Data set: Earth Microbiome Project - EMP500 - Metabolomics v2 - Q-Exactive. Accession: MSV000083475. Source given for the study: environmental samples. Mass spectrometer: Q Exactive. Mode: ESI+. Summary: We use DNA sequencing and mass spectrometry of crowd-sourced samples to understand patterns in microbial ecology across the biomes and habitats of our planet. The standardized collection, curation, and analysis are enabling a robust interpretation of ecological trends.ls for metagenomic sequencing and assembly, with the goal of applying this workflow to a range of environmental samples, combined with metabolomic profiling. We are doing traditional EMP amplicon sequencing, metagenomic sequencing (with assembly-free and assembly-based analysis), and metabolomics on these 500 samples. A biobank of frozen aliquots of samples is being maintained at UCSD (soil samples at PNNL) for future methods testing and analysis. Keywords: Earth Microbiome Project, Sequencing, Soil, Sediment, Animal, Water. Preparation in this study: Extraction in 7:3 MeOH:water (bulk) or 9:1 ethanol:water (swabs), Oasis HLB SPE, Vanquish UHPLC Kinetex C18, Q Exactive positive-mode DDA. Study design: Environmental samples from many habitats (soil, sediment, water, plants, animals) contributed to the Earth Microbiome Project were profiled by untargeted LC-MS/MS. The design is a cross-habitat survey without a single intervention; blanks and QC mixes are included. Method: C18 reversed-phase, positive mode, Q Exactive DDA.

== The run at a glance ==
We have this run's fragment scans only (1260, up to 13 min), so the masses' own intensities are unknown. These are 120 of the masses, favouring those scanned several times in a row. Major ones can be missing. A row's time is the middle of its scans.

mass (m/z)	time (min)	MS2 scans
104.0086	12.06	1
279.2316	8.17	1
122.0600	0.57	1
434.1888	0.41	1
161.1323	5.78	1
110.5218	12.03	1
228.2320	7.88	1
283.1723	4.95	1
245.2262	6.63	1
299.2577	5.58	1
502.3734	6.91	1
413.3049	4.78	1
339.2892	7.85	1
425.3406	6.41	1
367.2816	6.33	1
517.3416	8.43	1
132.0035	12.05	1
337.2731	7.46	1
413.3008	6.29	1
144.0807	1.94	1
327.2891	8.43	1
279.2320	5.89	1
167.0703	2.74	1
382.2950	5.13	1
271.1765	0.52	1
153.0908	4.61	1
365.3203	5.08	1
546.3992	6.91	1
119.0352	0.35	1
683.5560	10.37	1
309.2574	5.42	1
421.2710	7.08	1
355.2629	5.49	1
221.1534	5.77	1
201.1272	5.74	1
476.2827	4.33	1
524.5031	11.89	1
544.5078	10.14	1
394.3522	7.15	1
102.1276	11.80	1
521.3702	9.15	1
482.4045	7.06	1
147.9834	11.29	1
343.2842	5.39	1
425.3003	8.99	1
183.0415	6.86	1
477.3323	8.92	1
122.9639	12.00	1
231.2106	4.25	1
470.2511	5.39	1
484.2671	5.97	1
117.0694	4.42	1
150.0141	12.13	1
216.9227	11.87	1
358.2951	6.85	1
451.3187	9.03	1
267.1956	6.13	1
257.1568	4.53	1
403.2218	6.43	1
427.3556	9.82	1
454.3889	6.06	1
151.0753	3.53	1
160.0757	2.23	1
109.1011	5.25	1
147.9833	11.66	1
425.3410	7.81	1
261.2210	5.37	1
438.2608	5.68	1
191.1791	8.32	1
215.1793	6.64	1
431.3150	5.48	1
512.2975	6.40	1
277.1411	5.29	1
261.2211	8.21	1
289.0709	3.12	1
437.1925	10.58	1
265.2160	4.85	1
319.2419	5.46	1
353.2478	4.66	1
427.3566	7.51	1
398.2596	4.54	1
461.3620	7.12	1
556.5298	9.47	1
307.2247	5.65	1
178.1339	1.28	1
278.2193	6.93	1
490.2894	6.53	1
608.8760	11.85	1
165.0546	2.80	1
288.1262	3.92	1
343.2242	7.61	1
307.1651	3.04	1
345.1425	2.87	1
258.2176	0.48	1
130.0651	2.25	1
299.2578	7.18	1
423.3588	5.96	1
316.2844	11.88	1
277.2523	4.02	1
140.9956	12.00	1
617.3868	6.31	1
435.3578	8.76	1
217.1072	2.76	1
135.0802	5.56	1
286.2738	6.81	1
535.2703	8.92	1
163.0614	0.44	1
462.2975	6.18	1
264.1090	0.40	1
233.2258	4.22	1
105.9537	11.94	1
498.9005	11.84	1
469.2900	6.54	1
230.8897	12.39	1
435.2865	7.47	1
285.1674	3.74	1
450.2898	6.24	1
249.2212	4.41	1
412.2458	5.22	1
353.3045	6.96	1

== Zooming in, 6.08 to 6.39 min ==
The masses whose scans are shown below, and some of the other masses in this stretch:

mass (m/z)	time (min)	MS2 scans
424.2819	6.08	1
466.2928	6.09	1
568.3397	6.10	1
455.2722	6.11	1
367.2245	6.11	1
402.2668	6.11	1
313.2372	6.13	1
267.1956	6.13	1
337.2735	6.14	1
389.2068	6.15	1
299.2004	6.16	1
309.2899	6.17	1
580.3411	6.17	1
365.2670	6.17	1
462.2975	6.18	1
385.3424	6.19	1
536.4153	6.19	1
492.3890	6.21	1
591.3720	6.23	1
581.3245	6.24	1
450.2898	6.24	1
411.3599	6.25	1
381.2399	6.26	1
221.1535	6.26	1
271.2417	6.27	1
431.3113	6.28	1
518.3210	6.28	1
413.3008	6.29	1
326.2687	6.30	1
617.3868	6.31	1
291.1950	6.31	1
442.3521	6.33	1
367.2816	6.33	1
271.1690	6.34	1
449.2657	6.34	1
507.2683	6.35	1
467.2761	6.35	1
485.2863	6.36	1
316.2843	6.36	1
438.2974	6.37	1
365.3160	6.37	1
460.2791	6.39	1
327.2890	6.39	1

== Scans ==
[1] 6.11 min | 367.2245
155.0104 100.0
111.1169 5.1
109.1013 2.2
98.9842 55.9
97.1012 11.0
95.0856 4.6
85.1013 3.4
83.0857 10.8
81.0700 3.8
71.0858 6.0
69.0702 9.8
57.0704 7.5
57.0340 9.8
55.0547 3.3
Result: Tentatively the lipid LPA O-14:1 (C17H35O6P, [M+H]+). (p = 0.64).
Peak formulas, by exact mass:
- 57.0340: C3H5O+
- 57.0704: C4H9+
- 69.0702: C5H9+
- 71.0858: C5H11+
- 83.0857: C6H11+
- 95.0856: C7H11+
- 97.1012: C7H13+
- 98.9842: H4O4P+
- 111.1169: C8H15+
- 155.0104: C3H8O5P+

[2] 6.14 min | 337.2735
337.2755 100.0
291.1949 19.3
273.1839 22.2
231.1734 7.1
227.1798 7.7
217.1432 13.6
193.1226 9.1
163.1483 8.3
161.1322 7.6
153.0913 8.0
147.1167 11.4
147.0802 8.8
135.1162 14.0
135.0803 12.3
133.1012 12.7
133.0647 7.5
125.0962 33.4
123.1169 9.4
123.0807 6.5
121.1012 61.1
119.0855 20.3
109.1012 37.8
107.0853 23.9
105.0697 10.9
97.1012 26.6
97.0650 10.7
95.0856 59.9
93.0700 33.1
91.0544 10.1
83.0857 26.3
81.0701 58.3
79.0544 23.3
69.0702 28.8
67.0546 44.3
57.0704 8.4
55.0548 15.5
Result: Tentatively the lipid MG 18:2 (C21H38O4, [M+H-H2O]+). (p = 0.67).
Peak formulas, by exact mass:
- 55.0548: C4H7+
- 57.0704: C4H9+
- 67.0546: C5H7+
- 69.0702: C5H9+
- 79.0544: C6H7+
- 81.0701: C6H9+
- 83.0857: C6H11+
- 91.0544: C7H7+
- 93.0700: C7H9+
- 95.0856: C7H11+
- 97.0650: C6H9O+
- 97.1012: C7H13+
- 105.0697: C8H9+
- 107.0853: C8H11+
- 109.1012: C8H13+
- 119.0855: C9H11+
- 121.1012: C9H13+
- 123.0807: C8H11O+
- 123.1169: C9H15+
- 125.0962: C8H13O+
- 133.0647: C9H9O+
- 133.1012: C10H13+
- 135.0803: C9H11O+
- 135.1162: C10H15+
- 147.0802: C10H11O+
- 147.1167: C11H15+
- 153.0913: C9H13O2+
- 161.1322: C12H17+
- 163.1483: C12H19+
- 193.1226: C12H17O2+
- 337.2755: C21H37O3+ precursor

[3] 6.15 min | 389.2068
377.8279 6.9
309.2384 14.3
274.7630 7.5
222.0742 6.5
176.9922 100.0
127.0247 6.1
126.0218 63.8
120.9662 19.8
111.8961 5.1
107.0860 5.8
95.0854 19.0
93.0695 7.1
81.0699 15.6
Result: Elutes with scan 1, and the two masses fit one molecule, C17H35O6P, as [M+H]+ there and [M+Na]+ here. From this scan alone: Fragments with one fitting formula: 95.0854 C7H11+, 93.0695 C7H9+, 81.0699 C6H9+.

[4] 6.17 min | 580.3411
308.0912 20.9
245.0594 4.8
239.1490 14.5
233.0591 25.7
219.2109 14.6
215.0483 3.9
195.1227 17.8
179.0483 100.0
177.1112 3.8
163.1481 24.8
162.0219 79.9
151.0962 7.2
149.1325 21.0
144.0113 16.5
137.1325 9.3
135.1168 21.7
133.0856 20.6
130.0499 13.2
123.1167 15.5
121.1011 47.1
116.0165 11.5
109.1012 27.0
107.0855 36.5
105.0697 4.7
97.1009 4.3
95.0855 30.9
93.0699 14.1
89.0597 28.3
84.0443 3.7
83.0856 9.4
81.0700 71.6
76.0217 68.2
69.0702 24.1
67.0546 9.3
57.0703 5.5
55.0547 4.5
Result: Ion C30H50N3O6S+, likely [M+H]+ of C30H49N3O6S; structure open. (p = 0.87). Class: Carboxylic acids and derivatives.
Structure candidates for C30H49N3O6S [M+H]+, most likely first:
- CC(C)=CCCC(C)=CCCC(C)=CCCC(C)=CCSCC(NC(=O)CCC(N)C(=O)O)C(=O)NCC(=O)O: 0.47
- CC(C)=CCCC(C)=CCCC(C)=CCCC(C)=CCNC(CCC(=O)NC(CS)C(=O)NCC(=O)O)C(=O)O: 0.14
- other: 0.39
Peak formulas, by exact mass:
- 55.0547: C4H7+
- 57.0703: C4H9+
- 67.0546: C5H7+
- 69.0702: C5H9+
- 76.0217: C2H6NS+
- 81.0700: C6H9+
- 83.0856: C6H11+
- 93.0699: C7H9+
- 95.0855: C7H11+
- 97.1009: C7H13+
- 105.0697: C8H9+
- 107.0855: C8H11+
- 109.1012: C8H13+
- 116.0165: C4H6NOS+
- 121.1011: C9H13+
- 123.1167: C9H15+
- 130.0499: C5H8NO3+
- 135.1168: C10H15+
- 137.1325: C10H17+
- 144.0113: C5H6NO2S+
- 149.1325: C11H17+
- 151.0962: C6H15O4+
- 162.0219: C5H8NO3S+
- 163.1481: C12H19+
- 195.1227: C8H19O5+
- 219.2109: C16H27+
- 239.1490: C10H23O6+

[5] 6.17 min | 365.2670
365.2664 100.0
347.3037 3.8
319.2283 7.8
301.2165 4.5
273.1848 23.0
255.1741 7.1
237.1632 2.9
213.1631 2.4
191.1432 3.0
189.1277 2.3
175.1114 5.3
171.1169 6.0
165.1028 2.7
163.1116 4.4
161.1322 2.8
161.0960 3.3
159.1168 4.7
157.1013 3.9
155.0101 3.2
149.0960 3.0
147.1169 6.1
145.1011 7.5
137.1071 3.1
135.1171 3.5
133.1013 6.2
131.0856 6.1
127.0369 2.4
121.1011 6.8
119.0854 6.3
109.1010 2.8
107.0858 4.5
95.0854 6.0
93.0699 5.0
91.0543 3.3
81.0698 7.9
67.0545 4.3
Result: Best ion formula, uncertain: C22H37O4+. A better scan would help confirm this. (p = 0.77).
Peak formulas, by exact mass:
- 67.0545: C5H7+
- 81.0698: C6H9+
- 91.0543: C7H7+
- 93.0699: C7H9+
- 95.0854: C7H11+
- 107.0858: C8H11+
- 109.1010: C8H13+
- 119.0854: C9H11+
- 121.1011: C9H13+
- 131.0856: C10H11+
- 133.1013: C10H13+
- 135.1171: C10H15+
- 145.1011: C11H13+
- 147.1169: C11H15+
- 149.0960: C10H13O+
- 157.1013: C12H13+
- 159.1168: C12H15+
- 161.0960: C11H13O+
- 161.1322: C12H17+
- 163.1116: C11H15O+
- 171.1169: C13H15+
- 175.1114: C12H15O+
- 189.1277: C13H17O+
- 191.1432: C13H19O+
- 301.2165: C20H29O2+
- 365.2664: C22H37O4+ precursor

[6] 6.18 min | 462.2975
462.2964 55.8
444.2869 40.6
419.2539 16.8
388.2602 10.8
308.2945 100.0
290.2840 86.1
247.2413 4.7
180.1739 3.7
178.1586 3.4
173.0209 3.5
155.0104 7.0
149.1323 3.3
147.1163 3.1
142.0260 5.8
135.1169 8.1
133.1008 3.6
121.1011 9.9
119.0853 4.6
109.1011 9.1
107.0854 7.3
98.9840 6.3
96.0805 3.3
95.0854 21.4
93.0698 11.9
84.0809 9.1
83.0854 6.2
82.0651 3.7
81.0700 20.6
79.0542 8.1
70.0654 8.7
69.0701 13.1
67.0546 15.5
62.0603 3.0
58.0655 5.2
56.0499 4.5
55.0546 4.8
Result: Likely the lipid LPE O-18:3 (C23H44NO6P, [M+H]+). (p = 0.85).
Peak formulas, by exact mass:
- 55.0546: C4H7+
- 56.0499: C3H6N+
- 58.0655: C3H8N+
- 67.0546: C5H7+
- 69.0701: C5H9+
- 70.0654: C4H8N+
- 79.0542: C6H7+
- 81.0700: C6H9+
- 83.0854: C6H11+
- 84.0809: C5H10N+
- 93.0698: C7H9+
- 95.0854: C7H11+
- 98.9840: H4O4P+
- 107.0854: C8H11+
- 109.1011: C8H13+
- 119.0853: C9H11+
- 121.1011: C9H13+
- 135.1169: C10H15+
- 142.0260: C2H9NO4P+
- 155.0104: C3H8O5P+
- 247.2413: C18H31+
- 290.2840: C20H36N+
- 308.2945: C20H38NO+
- 388.2602: C20H39NO4P+ (loss of C3H6O2)
- 444.2869: C23H43NO5P+ (loss of H2O)
- 462.2964: C23H45NO6P+ precursor

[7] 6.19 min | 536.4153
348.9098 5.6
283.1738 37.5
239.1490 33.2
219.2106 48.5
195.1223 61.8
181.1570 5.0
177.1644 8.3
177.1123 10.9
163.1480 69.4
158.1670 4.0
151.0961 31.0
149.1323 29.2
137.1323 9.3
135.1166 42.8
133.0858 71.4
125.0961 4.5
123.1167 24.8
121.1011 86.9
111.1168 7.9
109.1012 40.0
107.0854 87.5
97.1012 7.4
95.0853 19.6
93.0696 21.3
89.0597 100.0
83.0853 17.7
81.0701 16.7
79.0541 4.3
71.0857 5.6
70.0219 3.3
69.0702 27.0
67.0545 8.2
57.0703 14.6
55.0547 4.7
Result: Ion C28H58NO8+, likely [M+NH4]+ of C28H54O8; structure open. (p = 0.76).
Peak formulas, by exact mass:
- 55.0547: C4H7+
- 57.0703: C4H9+
- 67.0545: C5H7+
- 69.0702: C5H9+
- 71.0857: C5H11+
- 79.0541: C6H7+
- 81.0701: C6H9+
- 83.0853: C6H11+
- 93.0696: C7H9+
- 95.0853: C7H11+
- 97.1012: C7H13+
- 107.0854: C8H11+
- 109.1012: C8H13+
- 111.1168: C8H15+
- 121.1011: C9H13+
- 123.1167: C9H15+
- 125.0961: C8H13O+
- 135.1166: C10H15+
- 137.1323: C10H17+
- 149.1323: C11H17+
- 151.0961: C6H15O4+
- 163.1480: C12H19+
- 177.1644: C13H21+
- 195.1223: C8H19O5+
- 219.2106: C16H27+
- 239.1490: C10H23O6+

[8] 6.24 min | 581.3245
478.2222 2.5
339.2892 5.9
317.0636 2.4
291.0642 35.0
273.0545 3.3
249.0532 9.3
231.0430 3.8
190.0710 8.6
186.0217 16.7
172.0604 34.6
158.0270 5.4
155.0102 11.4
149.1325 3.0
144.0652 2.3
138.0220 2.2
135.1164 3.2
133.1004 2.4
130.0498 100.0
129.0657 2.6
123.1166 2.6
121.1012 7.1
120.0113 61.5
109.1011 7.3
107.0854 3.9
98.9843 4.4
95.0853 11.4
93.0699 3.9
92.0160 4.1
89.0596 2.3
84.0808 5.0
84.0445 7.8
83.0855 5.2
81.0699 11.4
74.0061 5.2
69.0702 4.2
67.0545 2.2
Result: Fragments with one fitting formula: 172.0604 C7H10NO4+, 130.0498 C5H8NO3+, 121.1012 C9H13+, 109.1011 C8H13+, 95.0853 C7H11+, 84.0445 C4H6NO+, 83.0855 C6H11+, 81.0699 C6H9+.

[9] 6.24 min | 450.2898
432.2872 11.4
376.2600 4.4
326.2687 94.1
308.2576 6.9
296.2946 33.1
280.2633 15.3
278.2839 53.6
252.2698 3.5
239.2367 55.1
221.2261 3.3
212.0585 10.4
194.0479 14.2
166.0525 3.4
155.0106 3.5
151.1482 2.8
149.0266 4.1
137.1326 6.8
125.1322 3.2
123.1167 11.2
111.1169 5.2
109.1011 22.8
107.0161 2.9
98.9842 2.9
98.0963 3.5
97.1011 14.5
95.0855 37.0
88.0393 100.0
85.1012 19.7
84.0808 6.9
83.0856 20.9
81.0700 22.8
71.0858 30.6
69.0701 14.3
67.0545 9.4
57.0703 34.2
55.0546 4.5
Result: Ion C22H44NO6S+, likely [M+H]+ of C22H43NO6S; structure open. (p = 0.71). Class: Carboxylic acids and derivatives.
Peak formulas, by exact mass:
- 55.0546: C4H7+
- 57.0703: C4H9+
- 67.0545: C5H7+
- 69.0701: C5H9+
- 71.0858: C5H11+
- 81.0700: C6H9+
- 83.0856: C6H11+
- 84.0808: C5H10N+
- 85.1012: C6H13+
- 88.0393: C3H6NO2+
- 95.0855: C7H11+
- 97.1011: C7H13+
- 109.1011: C8H13+
- 111.1169: C8H15+
- 123.1167: C9H15+
- 137.1326: C10H17+
- 149.0266: C5H9O3S+
- 194.0479: C6H12NO4S+
- 212.0585: C6H14NO5S+
- 239.2367: C16H31O+
- 278.2839: C19H36N+
- 280.2633: C18H34NO+
- 296.2946: C19H38NO+
- 308.2576: C19H34NO2+
- 326.2687: C19H36NO3+

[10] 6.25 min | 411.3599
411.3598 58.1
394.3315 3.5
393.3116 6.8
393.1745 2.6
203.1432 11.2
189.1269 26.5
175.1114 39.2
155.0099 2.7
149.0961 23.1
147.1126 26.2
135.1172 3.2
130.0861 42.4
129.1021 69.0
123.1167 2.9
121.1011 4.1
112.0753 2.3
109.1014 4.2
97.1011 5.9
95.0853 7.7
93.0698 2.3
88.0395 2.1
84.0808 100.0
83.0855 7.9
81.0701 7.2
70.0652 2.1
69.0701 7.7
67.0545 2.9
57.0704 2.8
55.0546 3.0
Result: Fragments with one fitting formula: 149.0961 C10H13O+, 147.1126 C6H15N2O2+, 130.0861 C6H12NO2+, 129.1021 C6H13N2O+, 97.1011 C7H13+, 95.0853 C7H11+, 84.0808 C5H10N+, 83.0855 C6H11+, 81.0701 C6H9+, 69.0701 C5H9+.

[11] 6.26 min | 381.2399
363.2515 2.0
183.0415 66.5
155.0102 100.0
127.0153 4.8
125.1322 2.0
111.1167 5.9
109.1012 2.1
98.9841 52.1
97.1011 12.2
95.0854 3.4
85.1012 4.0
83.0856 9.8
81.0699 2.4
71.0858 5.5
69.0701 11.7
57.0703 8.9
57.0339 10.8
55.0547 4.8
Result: Best ion formula, uncertain: C18H38O6P+. (p = 0.65).
Peak formulas, by exact mass:
- 55.0547: C4H7+
- 57.0339: C3H5O+
- 57.0703: C4H9+
- 69.0701: C5H9+
- 71.0858: C5H11+
- 83.0856: C6H11+
- 85.1012: C6H13+
- 97.1011: C7H13+
- 98.9841: H4O4P+
- 111.1167: C8H15+
- 127.0153: C2H8O4P+
- 155.0102: C3H8O5P+
- 183.0415: C5H12O5P+

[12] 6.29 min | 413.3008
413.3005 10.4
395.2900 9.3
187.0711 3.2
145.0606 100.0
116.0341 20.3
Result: Best ion formula, uncertain: C22H41N2O5+. (p = 0.78). Class: Carboxylic acids and derivatives. A better scan would help confirm this.
Peak formulas, by exact mass:
- 116.0341: C4H6NO3+
- 145.0606: C5H9N2O3+
- 395.2900: C22H39N2O4+ (loss of H2O)
- 413.3005: C22H41N2O5+ precursor

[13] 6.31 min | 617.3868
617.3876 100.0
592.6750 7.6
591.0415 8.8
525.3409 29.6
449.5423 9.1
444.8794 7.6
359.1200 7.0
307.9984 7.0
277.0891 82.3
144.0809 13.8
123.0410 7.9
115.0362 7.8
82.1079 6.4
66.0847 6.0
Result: Best ion formula, uncertain: C30H58NaO11+. A better scan would help confirm this. (p = 0.72).
Peak formulas, by exact mass:
- 115.0362: C3H8NaO3+
- 123.0410: C5H8NaO2+
- 277.0891: C9H18NaO8+
- 617.3876: C30H58NaO11+ precursor

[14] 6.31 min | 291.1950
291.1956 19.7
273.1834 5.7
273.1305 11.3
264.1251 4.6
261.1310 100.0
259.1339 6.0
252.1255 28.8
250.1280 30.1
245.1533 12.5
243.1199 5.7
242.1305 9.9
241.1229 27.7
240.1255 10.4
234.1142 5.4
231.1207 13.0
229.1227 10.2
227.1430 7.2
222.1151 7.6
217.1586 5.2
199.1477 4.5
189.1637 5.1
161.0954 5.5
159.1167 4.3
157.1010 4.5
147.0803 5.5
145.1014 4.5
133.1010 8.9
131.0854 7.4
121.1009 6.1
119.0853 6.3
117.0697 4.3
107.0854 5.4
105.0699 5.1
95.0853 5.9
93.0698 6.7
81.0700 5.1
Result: Best ion formula, uncertain: C18H27O3+. Much of the strong signal is not assigned to this ion.

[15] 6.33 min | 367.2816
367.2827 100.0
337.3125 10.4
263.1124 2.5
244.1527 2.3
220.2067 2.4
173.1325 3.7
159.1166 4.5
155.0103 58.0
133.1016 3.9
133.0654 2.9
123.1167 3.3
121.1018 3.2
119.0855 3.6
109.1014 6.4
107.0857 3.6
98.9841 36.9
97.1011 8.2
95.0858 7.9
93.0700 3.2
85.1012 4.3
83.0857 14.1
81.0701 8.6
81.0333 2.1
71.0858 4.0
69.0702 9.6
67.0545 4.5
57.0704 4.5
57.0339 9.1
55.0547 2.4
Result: The ion is C20H40NaO4+. Another ion of the same compound would help confirm this.

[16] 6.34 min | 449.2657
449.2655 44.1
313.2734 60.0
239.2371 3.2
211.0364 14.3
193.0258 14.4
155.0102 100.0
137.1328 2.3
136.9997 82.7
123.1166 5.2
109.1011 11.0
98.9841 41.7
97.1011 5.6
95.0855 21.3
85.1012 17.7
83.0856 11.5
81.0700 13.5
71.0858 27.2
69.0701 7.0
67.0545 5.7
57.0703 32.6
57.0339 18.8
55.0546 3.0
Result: Formula candidates: C22H42O7P+ 0.41. Fragments with one fitting formula: 123.1166 C9H15+, 109.1011 C8H13+, 97.1011 C7H13+, 95.0855 C7H11+, 85.1012 C6H13+, 83.0856 C6H11+, 81.0700 C6H9+, 71.0858 C5H11+, 69.0701 C5H9+, 67.0545 C5H7+, 57.0703 C4H9+, 57.0339 C3H5O+.

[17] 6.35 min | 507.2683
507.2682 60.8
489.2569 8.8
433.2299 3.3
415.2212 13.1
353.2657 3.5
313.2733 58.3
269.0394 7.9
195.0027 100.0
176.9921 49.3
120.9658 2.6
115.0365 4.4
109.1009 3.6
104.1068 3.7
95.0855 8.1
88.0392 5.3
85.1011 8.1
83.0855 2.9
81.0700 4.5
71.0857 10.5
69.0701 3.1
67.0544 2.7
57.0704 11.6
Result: [M+Na]+ of LPG 16:0, C22H45O9P. (p = 0.92).
Peak formulas, by exact mass:
- 57.0704: C4H9+
- 71.0857: C5H11+
- 81.0700: C6H9+
- 85.1011: C6H13+
- 95.0855: C7H11+
- 115.0365: C3H8NaO3+
- 176.9921: C3H7NaO5P+
- 195.0027: C3H9NaO6P+
- 313.2733: C19H37O3+
- 415.2212: C19H37NaO6P+ (loss of C3H8O3)
- 489.2569: C22H43NaO8P+ (loss of H2O)
- 507.2682: C22H45NaO9P+ precursor

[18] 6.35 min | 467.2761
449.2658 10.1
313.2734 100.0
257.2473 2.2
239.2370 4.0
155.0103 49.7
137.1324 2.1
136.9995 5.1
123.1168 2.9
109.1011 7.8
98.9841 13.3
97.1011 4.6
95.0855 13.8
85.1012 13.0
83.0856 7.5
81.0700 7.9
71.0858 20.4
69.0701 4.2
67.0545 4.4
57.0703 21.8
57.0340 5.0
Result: Best ion formula, uncertain: C22H44O8P+. (p = 0.68). Class: Glycerophospholipids.
Peak formulas, by exact mass:
- 57.0340: C3H5O+
- 57.0703: C4H9+
- 67.0545: C5H7+
- 69.0701: C5H9+
- 71.0858: C5H11+
- 81.0700: C6H9+
- 83.0856: C6H11+
- 85.1012: C6H13+
- 95.0855: C7H11+
- 97.1011: C7H13+
- 98.9841: H4O4P+
- 109.1011: C8H13+
- 136.9995: C3H6O4P+
- 155.0103: C3H8O5P+
- 239.2370: C16H31O+
- 313.2734: C19H37O3+
- 449.2658: C22H42O7P+ (loss of H2O)

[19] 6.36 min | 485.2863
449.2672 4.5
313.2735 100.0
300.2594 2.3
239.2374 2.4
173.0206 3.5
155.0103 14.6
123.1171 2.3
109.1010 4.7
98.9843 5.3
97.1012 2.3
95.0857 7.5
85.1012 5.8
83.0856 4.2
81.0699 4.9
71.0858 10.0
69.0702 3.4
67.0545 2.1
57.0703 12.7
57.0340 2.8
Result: Elutes with scan 17, and the two masses fit one molecule, C22H45O9P, as [M+Na]+ there and [M+H]+ here. Tentatively the lipid LPG 16:0 (C22H45O9P, [M+H]+). (p = 0.69).
Peak formulas, by exact mass:
- 57.0703: C4H9+
- 71.0858: C5H11+
- 81.0699: C6H9+
- 83.0856: C6H11+
- 85.1012: C6H13+
- 95.0857: C7H11+
- 98.9843: H4O4P+
- 109.1010: C8H13+
- 155.0103: C3H8O5P+
- 313.2735: C19H37O3+
- 449.2672: C22H42O7P+ (loss of 2 H2O)

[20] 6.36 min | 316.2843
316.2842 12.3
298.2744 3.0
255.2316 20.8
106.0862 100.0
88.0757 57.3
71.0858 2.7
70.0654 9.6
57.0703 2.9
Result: Likely N,N-bis(2-hydroxyethyl)tetradecanamide, CCCCCCCCCCCCCC(=O)N(CCO)CCO or a close isomer (C18H37NO3, [M+H]+). (p = 0.73).
Peak formulas, by exact mass:
- 70.0654: C4H8N+
- 88.0757: C4H10NO+
- 106.0862: C4H12NO2+
- 255.2316: C16H31O2+ (loss of C2H7NO)
- 316.2842: C18H38NO3+ precursor

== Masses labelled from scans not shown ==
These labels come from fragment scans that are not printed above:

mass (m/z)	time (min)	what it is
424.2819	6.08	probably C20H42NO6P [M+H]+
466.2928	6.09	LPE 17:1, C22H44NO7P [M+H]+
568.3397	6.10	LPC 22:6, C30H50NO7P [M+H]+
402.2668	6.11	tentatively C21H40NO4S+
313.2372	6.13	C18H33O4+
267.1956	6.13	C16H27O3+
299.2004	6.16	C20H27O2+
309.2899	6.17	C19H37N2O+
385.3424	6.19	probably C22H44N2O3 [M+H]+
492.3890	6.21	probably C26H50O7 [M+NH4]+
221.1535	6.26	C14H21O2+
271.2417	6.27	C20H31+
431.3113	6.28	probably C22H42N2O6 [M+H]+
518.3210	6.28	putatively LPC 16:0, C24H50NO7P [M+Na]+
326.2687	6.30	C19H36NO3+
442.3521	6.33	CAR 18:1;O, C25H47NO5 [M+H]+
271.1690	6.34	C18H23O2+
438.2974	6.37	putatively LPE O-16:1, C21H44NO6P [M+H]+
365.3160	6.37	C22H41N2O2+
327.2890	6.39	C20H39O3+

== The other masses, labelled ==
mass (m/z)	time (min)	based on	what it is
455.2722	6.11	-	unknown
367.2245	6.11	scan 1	tentatively LPA O-14:1, C17H35O6P [M+H]+
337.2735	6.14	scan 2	tentatively MG 18:2, C21H38O4 [M+H-H2O]+
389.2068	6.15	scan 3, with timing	probably [M+Na]+ of the molecule that gives 367.2245 (tentatively LPA O-14:1)
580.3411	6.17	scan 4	probably C30H49N3O6S [M+H]+
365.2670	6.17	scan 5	tentatively C22H37O4+
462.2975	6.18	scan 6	likely LPE O-18:3, C23H44NO6P [M+H]+
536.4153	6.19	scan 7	probably C28H54O8 [M+NH4]+
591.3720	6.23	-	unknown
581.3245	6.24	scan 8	unknown
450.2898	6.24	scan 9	probably C22H43NO6S [M+H]+
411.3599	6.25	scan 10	unknown
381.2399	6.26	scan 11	tentatively C18H38O6P+
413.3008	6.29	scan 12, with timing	probably [M+H-H2O]+ of the molecule that gives 431.3113 (C22H42N2O6)
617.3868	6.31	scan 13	tentatively C30H58NaO11+
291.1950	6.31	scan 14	tentatively C18H27O3+ (the spectrum may be mixed)
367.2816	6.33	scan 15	probably C20H40NaO4+
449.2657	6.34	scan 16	unknown
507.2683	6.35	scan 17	LPG 16:0, C22H45O9P [M+Na]+
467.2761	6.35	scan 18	tentatively C22H44O8P+
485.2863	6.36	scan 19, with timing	probably [M+H]+ of the molecule that gives 507.2683 (LPG 16:0)
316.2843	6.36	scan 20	likely N,N-bis(2-hydroxyethyl)tetradecanamide or an isomer, C18H37NO3 [M+H]+, usually a lab contaminant
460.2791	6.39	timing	probably [M+Na]+ of the molecule that gives 438.2974 (putatively LPE O-16:1)

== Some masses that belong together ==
- At 6.11 min, 2 masses probably come from one molecule, tentatively LPA O-14:1 (C17H35O6P): 367.2245 [M+H]+ and 389.2068 [M+Na]+.
- At 6.28 min, 2 masses probably come from one molecule, C22H42N2O6: 431.3113 [M+H]+ and 413.3008 [M+H-H2O]+.
- At 6.35 min, 2 masses probably come from one molecule, LPG 16:0 (C22H45O9P): 507.2683 [M+Na]+ and 485.2863 [M+H]+.
- At 6.37 min, 2 masses probably come from one molecule, putatively LPE O-16:1 (C21H44NO6P): 438.2974 [M+H]+ and 460.2791 [M+Na]+.